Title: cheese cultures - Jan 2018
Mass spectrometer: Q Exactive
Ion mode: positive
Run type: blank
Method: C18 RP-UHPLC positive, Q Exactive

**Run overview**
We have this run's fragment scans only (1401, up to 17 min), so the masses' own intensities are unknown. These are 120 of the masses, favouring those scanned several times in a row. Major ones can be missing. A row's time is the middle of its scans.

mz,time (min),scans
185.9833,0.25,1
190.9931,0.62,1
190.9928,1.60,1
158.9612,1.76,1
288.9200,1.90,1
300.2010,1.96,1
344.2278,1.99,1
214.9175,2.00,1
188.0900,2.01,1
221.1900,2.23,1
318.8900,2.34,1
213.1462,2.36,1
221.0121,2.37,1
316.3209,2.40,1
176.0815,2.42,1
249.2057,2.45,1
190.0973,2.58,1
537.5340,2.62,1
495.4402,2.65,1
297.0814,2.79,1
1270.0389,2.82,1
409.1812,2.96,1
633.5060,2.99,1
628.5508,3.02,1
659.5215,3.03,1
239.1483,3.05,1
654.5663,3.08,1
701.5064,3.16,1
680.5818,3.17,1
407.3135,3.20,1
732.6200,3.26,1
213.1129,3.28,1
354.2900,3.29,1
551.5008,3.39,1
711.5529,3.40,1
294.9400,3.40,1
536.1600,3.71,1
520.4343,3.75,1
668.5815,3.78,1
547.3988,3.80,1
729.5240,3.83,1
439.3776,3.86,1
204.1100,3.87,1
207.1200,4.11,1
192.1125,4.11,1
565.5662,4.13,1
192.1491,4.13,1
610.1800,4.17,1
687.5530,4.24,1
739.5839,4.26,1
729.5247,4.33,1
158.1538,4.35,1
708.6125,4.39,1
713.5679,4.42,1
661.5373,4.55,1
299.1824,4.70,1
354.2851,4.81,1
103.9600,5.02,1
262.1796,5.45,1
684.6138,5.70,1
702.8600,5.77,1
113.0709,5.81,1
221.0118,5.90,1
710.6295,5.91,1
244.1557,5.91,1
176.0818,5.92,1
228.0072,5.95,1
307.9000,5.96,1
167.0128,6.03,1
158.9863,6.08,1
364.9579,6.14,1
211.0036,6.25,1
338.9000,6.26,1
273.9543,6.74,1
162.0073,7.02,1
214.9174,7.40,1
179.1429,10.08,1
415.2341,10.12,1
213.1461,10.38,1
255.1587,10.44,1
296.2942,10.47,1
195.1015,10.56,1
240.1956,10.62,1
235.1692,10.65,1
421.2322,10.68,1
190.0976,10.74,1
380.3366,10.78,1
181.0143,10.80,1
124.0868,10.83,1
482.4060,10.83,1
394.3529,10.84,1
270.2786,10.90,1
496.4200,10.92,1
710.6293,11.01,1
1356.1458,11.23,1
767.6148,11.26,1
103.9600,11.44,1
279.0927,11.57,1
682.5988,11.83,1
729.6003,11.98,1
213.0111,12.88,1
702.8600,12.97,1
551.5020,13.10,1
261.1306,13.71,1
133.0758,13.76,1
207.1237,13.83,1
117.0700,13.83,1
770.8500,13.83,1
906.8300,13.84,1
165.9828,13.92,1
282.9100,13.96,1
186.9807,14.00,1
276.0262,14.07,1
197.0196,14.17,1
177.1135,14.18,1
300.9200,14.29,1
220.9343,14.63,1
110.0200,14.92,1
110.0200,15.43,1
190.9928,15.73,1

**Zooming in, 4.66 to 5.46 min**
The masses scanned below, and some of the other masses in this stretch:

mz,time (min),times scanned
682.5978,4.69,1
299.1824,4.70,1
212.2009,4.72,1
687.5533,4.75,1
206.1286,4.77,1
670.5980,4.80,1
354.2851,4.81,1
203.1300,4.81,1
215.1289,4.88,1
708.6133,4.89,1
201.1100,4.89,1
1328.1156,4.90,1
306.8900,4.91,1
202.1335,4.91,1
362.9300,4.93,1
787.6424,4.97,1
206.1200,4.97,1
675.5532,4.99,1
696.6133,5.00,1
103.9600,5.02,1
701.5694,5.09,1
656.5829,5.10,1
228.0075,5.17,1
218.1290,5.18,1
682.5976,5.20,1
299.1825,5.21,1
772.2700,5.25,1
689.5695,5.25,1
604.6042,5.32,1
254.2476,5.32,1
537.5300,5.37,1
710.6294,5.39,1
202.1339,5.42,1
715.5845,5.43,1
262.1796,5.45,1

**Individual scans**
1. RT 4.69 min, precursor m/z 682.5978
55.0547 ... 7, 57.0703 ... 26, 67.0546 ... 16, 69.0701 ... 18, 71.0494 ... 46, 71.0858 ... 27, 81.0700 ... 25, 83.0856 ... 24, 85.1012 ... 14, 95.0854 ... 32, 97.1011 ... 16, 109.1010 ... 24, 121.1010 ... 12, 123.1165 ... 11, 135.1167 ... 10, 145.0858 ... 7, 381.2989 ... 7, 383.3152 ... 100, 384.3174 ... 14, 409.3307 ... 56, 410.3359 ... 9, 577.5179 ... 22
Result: Ion C41H80NO6+, likely [M+NH4]+ of C41H76O6; structure open. Class: Glycerolipids.
Annotated peaks:
55.0547 = C4H7+
57.0703 = C4H9+
67.0546 = C5H7+
69.0701 = C5H9+
71.0494 = C4H7O+
71.0858 = C5H11+
81.0700 = C6H9+
83.0856 = C6H11+
85.1012 = C6H13+
95.0854 = C7H11+
97.1011 = C7H13+
109.1010 = C8H13+
121.1010 = C9H13+
123.1165 = C9H15+
135.1167 = C10H15+
145.0858 = C7H13O3+
381.2989 = C23H41O4+
383.3152 = C23H43O4+
409.3307 = C25H45O4+
577.5179 = C37H69O4+

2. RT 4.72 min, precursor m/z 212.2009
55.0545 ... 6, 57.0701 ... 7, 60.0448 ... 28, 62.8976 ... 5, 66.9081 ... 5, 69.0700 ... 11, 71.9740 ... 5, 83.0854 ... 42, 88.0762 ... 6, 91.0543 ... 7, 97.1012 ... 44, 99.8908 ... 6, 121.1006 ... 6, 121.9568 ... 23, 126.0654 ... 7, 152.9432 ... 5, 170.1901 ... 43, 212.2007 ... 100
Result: The ion is C13H26NO+.
Annotated peaks:
55.0545 = C4H7+
57.0701 = C4H9+
60.0448 = C2H6NO+
69.0700 = C5H9+
83.0854 = C6H11+
88.0762 = C4H10NO+
91.0543 = C7H7+
97.1012 = C7H13+
170.1901 = C11H24N+ loss of C2H2O
212.2007 = C13H26NO+ (precursor)

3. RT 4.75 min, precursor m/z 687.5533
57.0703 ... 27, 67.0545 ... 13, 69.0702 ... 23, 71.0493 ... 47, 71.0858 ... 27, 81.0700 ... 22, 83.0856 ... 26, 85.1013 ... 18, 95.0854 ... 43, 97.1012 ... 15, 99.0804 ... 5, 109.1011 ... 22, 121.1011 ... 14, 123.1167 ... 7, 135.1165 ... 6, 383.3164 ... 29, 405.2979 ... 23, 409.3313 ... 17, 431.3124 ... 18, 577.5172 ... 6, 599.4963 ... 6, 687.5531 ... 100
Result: Comes out with scan 1, and together they fit one molecule, C41H76O6, as [M+NH4]+ there and [M+Na]+ here. So this ion is probably C41H76NaO6+.
Annotated peaks:
57.0703 = C4H9+
67.0545 = C5H7+
69.0702 = C5H9+
71.0493 = C4H7O+
71.0858 = C5H11+
81.0700 = C6H9+
83.0856 = C6H11+
85.1013 = C6H13+
95.0854 = C7H11+
97.1012 = C7H13+
99.0804 = C6H11O+
109.1011 = C8H13+
121.1011 = C9H13+
123.1167 = C9H15+
135.1165 = C10H15+
383.3164 = C23H43O4+
431.3124 = C25H44NaO4+
599.4963 = C37H68NaO4+ loss of C4H8O2
687.5531 = C41H76NaO6+ (precursor)

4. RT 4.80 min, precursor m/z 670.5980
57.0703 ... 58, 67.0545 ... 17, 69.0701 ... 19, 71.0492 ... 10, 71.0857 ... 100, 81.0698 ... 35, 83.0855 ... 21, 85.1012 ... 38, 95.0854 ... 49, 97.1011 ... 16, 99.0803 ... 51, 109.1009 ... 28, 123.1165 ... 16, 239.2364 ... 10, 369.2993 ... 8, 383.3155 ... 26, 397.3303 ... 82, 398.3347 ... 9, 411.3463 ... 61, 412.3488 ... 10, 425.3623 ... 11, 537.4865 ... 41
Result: triacylglycerol; TG 37:0; C40H76O6; [M+NH4]+.
Annotated peaks:
57.0703 = C4H9+
67.0545 = C5H7+
69.0701 = C5H9+
71.0492 = C4H7O+
71.0857 = C5H11+
81.0698 = C6H9+
83.0855 = C6H11+
85.1012 = C6H13+
95.0854 = C7H11+
97.1011 = C7H13+
99.0803 = C6H11O+
109.1009 = C8H13+
123.1165 = C9H15+
239.2364 = C16H31O+
369.2993 = C22H41O4+
383.3155 = C23H43O4+
397.3303 = C24H45O4+
411.3463 = C25H47O4+
425.3623 = C26H49O4+
537.4865 = C34H65O4+

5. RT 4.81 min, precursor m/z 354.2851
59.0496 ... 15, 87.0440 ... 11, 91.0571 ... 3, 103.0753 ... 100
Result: Ion C17H40NO6+, likely [M+NH4]+ of C17H36O6; structure open. Class: Organooxygen compounds.
Structure candidates for C17H36O6 [M+NH4]+, most likely first:
0.24 CCCCOCCOCCOCOCCOCCOCCCC
0.76 other
Annotated peaks:
59.0496 = C3H7O+
87.0440 = C4H7O2+
103.0753 = C5H11O2+

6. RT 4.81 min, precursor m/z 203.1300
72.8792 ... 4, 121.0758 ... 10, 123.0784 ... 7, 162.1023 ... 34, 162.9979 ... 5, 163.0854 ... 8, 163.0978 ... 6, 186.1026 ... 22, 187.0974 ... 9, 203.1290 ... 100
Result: Best ion formula, uncertain: C11H15N4+. This scan alone may not settle the call.
Annotated peaks:
121.0758 = C7H9N2+ loss of C4H6N2
162.1023 = C9H12N3+ loss of C2H3N
163.0978 = C8H11N4+ loss of C3H4
186.1026 = C11H12N3+ loss of NH3
187.0974 = C10H11N4+ loss of CH4
203.1290 = C11H15N4+ (precursor)

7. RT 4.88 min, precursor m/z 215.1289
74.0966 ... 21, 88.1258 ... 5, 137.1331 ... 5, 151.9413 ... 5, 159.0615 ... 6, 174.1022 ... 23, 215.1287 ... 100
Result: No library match. Candidate ion formulas, none certain: C12H15N4+ 0.58. Top candidate: [M+H]+ of C12H14N4. Low-mass fragments fit 74.0966 C4H12N+.

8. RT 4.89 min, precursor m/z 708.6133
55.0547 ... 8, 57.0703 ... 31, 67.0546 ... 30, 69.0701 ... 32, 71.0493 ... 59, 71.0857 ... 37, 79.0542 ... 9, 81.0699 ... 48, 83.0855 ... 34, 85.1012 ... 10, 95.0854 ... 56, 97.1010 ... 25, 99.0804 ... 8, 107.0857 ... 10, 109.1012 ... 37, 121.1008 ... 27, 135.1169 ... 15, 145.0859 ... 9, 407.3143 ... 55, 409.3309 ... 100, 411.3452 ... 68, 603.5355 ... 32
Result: Ion C43H82NO6+, likely [M+NH4]+ of C43H78O6; structure open. Class: Glycerolipids.
Annotated peaks:
55.0547 = C4H7+
57.0703 = C4H9+
67.0546 = C5H7+
69.0701 = C5H9+
71.0493 = C4H7O+
71.0857 = C5H11+
79.0542 = C6H7+
81.0699 = C6H9+
83.0855 = C6H11+
85.1012 = C6H13+
95.0854 = C7H11+
97.1010 = C7H13+
99.0804 = C6H11O+
107.0857 = C8H11+
109.1012 = C8H13+
121.1008 = C9H13+
135.1169 = C10H15+
145.0859 = C7H13O3+
407.3143 = C25H43O4+
409.3309 = C25H45O4+
411.3452 = C25H47O4+
603.5355 = C39H71O4+

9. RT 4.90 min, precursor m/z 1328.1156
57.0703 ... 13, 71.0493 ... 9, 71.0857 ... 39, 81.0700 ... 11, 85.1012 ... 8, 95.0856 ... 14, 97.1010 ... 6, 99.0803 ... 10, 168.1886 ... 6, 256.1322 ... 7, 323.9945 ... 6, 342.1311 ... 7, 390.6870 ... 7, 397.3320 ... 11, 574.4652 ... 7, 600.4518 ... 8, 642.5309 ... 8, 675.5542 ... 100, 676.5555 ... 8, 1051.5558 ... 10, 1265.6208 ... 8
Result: The ion is C80H152NaO12+. Another ion of the same compound would help confirm this. Much of the strong signal is not assigned to this ion.

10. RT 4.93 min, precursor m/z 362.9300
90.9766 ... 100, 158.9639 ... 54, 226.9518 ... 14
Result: Reads as salt cluster ion.

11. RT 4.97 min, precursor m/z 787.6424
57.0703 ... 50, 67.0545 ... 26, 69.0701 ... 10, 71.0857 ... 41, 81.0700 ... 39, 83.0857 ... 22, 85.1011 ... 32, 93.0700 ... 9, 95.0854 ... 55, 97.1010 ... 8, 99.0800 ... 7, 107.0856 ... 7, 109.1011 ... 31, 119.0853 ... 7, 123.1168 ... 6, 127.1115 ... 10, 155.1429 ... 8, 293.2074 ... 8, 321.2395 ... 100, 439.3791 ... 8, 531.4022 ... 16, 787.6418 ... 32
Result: Ion C47H88NaO7+, likely [M+Na]+ of C47H88O7; structure open. Class: Glycerolipids.
Annotated peaks:
57.0703 = C4H9+
67.0545 = C5H7+
69.0701 = C5H9+
71.0857 = C5H11+
81.0700 = C6H9+
83.0857 = C6H11+
85.1011 = C6H13+
93.0700 = C7H9+
95.0854 = C7H11+
97.1010 = C7H13+
99.0800 = C6H11O+
107.0856 = C8H11+
109.1011 = C8H13+
119.0853 = C9H11+
123.1168 = C9H15+
127.1115 = C8H15O+
155.1429 = C10H19O+
293.2074 = C16H30NaO3+
531.4022 = C31H56NaO5+
787.6418 = C47H88NaO7+ (precursor)

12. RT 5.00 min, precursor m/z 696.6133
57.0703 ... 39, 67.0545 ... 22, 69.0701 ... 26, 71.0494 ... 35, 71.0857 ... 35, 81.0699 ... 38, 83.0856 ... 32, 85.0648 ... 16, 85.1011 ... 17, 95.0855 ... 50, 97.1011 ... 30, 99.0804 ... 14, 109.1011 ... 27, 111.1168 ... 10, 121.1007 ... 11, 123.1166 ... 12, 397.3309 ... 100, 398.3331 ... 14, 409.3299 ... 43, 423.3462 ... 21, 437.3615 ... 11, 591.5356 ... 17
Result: Level 3: TG 39:1 | C42H78O6 | [M+NH4]+. Sum composition; the individual chains are not resolved.
Annotated peaks:
57.0703 = C4H9+
67.0545 = C5H7+
69.0701 = C5H9+
71.0494 = C4H7O+
71.0857 = C5H11+
81.0699 = C6H9+
83.0856 = C6H11+
85.0648 = C5H9O+
85.1011 = C6H13+
95.0855 = C7H11+
97.1011 = C7H13+
99.0804 = C6H11O+
109.1011 = C8H13+
111.1168 = C8H15+
121.1007 = C9H13+
123.1166 = C9H15+
397.3309 = C24H45O4+
409.3299 = C25H45O4+
423.3462 = C26H47O4+
437.3615 = C27H49O4+
591.5356 = C38H71O4+

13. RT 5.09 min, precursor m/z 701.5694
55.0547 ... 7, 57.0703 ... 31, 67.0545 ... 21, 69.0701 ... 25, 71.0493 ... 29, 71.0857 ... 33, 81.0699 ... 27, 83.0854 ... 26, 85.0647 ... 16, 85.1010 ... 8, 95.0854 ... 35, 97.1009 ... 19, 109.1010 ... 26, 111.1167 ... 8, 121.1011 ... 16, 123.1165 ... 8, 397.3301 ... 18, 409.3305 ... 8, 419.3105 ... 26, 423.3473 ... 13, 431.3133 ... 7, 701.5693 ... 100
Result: Best ion formula, uncertain: C42H78NaO6+.
Annotated peaks:
55.0547 = C4H7+
57.0703 = C4H9+
67.0545 = C5H7+
69.0701 = C5H9+
71.0493 = C4H7O+
71.0857 = C5H11+
81.0699 = C6H9+
83.0854 = C6H11+
85.0647 = C5H9O+
85.1010 = C6H13+
95.0854 = C7H11+
97.1009 = C7H13+
109.1010 = C8H13+
111.1167 = C8H15+
121.1011 = C9H13+
123.1165 = C9H15+
419.3105 = C24H44NaO4+
431.3133 = C25H44NaO4+
701.5693 = C42H78NaO6+ (precursor)

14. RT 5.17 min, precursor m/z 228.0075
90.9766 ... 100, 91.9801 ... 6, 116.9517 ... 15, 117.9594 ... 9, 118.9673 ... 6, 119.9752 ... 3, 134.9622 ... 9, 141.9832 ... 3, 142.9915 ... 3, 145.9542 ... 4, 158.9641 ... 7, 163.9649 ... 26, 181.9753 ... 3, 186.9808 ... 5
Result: Reads as inorganic or metal-containing ion.

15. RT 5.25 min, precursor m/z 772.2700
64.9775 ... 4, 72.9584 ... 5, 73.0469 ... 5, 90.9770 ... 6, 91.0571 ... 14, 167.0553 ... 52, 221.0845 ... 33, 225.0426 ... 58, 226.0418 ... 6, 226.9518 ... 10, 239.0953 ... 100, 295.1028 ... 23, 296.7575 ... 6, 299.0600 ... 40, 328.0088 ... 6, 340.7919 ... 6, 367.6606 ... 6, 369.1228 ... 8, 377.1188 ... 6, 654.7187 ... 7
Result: Reads as siloxane background ion.

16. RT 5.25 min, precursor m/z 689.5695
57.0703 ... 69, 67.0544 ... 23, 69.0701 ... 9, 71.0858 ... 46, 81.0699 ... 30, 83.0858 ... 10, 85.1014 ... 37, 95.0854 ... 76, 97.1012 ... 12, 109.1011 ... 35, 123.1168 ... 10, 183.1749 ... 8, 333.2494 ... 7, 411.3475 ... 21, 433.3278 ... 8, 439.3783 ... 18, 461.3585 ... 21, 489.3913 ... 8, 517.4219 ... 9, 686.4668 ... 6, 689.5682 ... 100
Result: Best ion formula, uncertain: C41H78NaO6+.
Annotated peaks:
57.0703 = C4H9+
67.0544 = C5H7+
69.0701 = C5H9+
71.0858 = C5H11+
81.0699 = C6H9+
83.0858 = C6H11+
85.1014 = C6H13+
95.0854 = C7H11+
97.1012 = C7H13+
109.1011 = C8H13+
123.1168 = C9H15+
183.1749 = C12H23O+
433.3278 = C25H46NaO4+
461.3585 = C27H50NaO4+
489.3913 = C29H54NaO4+
517.4219 = C31H58NaO4+
689.5682 = C41H78NaO6+ (precursor)

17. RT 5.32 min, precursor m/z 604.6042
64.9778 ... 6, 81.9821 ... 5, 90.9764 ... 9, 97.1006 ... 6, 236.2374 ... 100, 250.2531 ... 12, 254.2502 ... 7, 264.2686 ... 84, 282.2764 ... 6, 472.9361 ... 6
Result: [M+H-H2O]+ of Cer 40:1;O2, C40H79NO3 (rule-based lipid annotation).
Annotated peaks:
97.1006 = C7H13+
236.2374 = C16H30N+
250.2531 = C17H32N+
264.2686 = C18H34N+
282.2764 = C18H36NO+

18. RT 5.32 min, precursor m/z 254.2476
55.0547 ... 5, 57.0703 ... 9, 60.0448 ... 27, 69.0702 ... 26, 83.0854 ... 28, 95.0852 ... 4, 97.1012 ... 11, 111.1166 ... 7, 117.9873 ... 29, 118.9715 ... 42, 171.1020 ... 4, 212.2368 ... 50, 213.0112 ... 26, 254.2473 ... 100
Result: The ion is C16H32NO+.
Structure candidates, most likely first:
0.24 N-(3-hydroxytetradecan-2-yl)acetamide, CCCCCCCCCCCC(O)C(C)NC(C)=O as [M+H-H2O]+
0.15 N-[(Z)-tetradec-9-enyl]acetamide, CCCCC=CCCCCCCCCNC(C)=O as [M+H]+
0.61 other
Annotated peaks:
55.0547 = C4H7+
57.0703 = C4H9+
60.0448 = C2H6NO+
69.0702 = C5H9+
83.0854 = C6H11+
95.0852 = C7H11+
97.1012 = C7H13+
111.1166 = C8H15+
212.2368 = C14H30N+ loss of C2H2O
254.2473 = C16H32NO+ (precursor)

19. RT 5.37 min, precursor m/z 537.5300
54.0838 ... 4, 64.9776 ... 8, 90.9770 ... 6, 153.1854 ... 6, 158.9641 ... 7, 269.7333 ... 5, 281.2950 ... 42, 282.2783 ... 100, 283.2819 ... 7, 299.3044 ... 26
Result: Ion C34H69N2O2+, likely [M+H]+ of C34H68N2O2; structure open.
Structure candidates for C34H68N2O2 [M+H]+, most likely first:
0.42 N-[2-(hexadecanoylamino)ethyl]hexadecanamide, CCCCCCCCCCCCCCCC(=O)NCCNC(=O)CCCCCCCCCCCCCCC
0.58 other
Annotated peaks:
281.2950 = C18H37N2+
282.2783 = C18H36NO+
299.3044 = C18H39N2O+

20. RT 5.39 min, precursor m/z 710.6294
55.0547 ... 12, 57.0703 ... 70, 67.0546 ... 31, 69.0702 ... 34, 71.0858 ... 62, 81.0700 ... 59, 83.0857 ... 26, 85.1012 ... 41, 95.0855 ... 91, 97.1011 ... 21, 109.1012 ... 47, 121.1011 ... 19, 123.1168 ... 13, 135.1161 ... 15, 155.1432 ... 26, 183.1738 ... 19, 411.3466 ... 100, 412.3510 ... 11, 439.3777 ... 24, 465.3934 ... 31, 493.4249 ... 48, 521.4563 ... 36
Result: Level 3: TG 40:1 | C43H80O6 | [M+NH4]+.
Annotated peaks:
55.0547 = C4H7+
57.0703 = C4H9+
67.0546 = C5H7+
69.0702 = C5H9+
71.0858 = C5H11+
81.0700 = C6H9+
83.0857 = C6H11+
85.1012 = C6H13+
95.0855 = C7H11+
97.1011 = C7H13+
109.1012 = C8H13+
121.1011 = C9H13+
123.1168 = C9H15+
135.1161 = C10H15+
155.1432 = C10H19O+
183.1738 = C12H23O+
411.3466 = C25H47O4+
439.3777 = C27H51O4+
465.3934 = C29H53O4+
493.4249 = C31H57O4+
521.4563 = C33H61O4+

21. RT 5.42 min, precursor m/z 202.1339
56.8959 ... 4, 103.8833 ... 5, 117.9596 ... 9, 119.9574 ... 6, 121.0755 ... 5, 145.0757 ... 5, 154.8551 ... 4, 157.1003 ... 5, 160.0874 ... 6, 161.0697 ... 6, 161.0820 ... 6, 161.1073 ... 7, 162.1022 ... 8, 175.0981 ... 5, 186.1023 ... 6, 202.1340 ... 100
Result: Best ion formula, uncertain: C12H16N3+.

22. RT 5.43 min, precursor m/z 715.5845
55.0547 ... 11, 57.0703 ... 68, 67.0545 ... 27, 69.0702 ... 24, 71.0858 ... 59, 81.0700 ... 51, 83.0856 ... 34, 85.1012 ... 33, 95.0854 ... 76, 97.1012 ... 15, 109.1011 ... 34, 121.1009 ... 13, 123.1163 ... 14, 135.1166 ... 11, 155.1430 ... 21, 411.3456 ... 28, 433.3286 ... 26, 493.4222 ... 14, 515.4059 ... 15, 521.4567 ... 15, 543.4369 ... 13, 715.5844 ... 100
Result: Appears at about the same time as scan 20, and together they fit one molecule, C43H80O6, as [M+NH4]+ there and [M+Na]+ here. That would make the ion C43H80NaO6+.
Annotated peaks:
55.0547 = C4H7+
57.0703 = C4H9+
67.0545 = C5H7+
69.0702 = C5H9+
71.0858 = C5H11+
81.0700 = C6H9+
83.0856 = C6H11+
85.1012 = C6H13+
95.0854 = C7H11+
97.1012 = C7H13+
109.1011 = C8H13+
121.1009 = C9H13+
123.1163 = C9H15+
135.1166 = C10H15+
155.1430 = C10H19O+
515.4059 = C31H56NaO4+
543.4369 = C33H60NaO4+
715.5844 = C43H80NaO6+ (precursor)

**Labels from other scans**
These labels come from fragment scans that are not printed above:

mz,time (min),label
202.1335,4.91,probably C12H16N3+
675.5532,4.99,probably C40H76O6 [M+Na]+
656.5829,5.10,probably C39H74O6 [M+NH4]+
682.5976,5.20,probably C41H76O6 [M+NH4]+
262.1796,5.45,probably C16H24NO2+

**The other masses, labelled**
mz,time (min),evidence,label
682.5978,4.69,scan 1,probably C41H76O6 [M+NH4]+
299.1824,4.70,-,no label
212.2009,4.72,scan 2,C13H26NO+
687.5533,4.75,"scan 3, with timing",probably [M+Na]+ of the molecule that gives 682.5978 (C41H76O6)
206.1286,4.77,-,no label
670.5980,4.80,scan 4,"TG 37:0, C40H76O6 [M+NH4]+"
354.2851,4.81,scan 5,probably C17H36O6 [M+NH4]+
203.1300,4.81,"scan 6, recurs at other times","tentatively C11H15N4+ (perhaps background, or a peak's tail)"
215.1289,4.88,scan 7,no label
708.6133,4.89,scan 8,probably C43H78O6 [M+NH4]+
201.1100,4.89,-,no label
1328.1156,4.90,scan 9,probably C80H152NaO12+ (the spectrum may be mixed)
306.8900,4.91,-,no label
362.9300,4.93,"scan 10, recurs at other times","probably a salt cluster ion (perhaps background, or a peak's tail)"
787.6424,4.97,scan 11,probably C47H88O7 [M+Na]+
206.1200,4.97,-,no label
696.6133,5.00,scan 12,"TG 39:1, C42H78O6 [M+NH4]+"
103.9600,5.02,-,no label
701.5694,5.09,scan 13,tentatively C42H78NaO6+
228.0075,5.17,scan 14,probably an inorganic or metal-containing ion
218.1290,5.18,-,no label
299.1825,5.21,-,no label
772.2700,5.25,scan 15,probably a siloxane background ion
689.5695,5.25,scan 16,tentatively C41H78NaO6+
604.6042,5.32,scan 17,"Cer 40:1;O2, C40H79NO3 [M+H-H2O]+"
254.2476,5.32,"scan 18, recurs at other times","C16H32NO+ (perhaps background, or a peak's tail)"
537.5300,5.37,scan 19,probably C34H68N2O2 [M+H]+
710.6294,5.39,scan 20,"TG 40:1, C43H80O6 [M+NH4]+"
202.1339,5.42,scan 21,tentatively C12H16N3+
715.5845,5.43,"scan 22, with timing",probably [M+Na]+ of the molecule that gives 710.6294 (TG 40:1)

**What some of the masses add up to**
- At 4.69 min, 2 masses probably come from one molecule, C41H76O6: 682.5978 [M+NH4]+ and 687.5533 [M+Na]+.
- At 5.39 min, 2 masses probably come from one molecule, TG 40:1 (C43H80O6): 710.6294 [M+NH4]+ and 715.5845 [M+Na]+.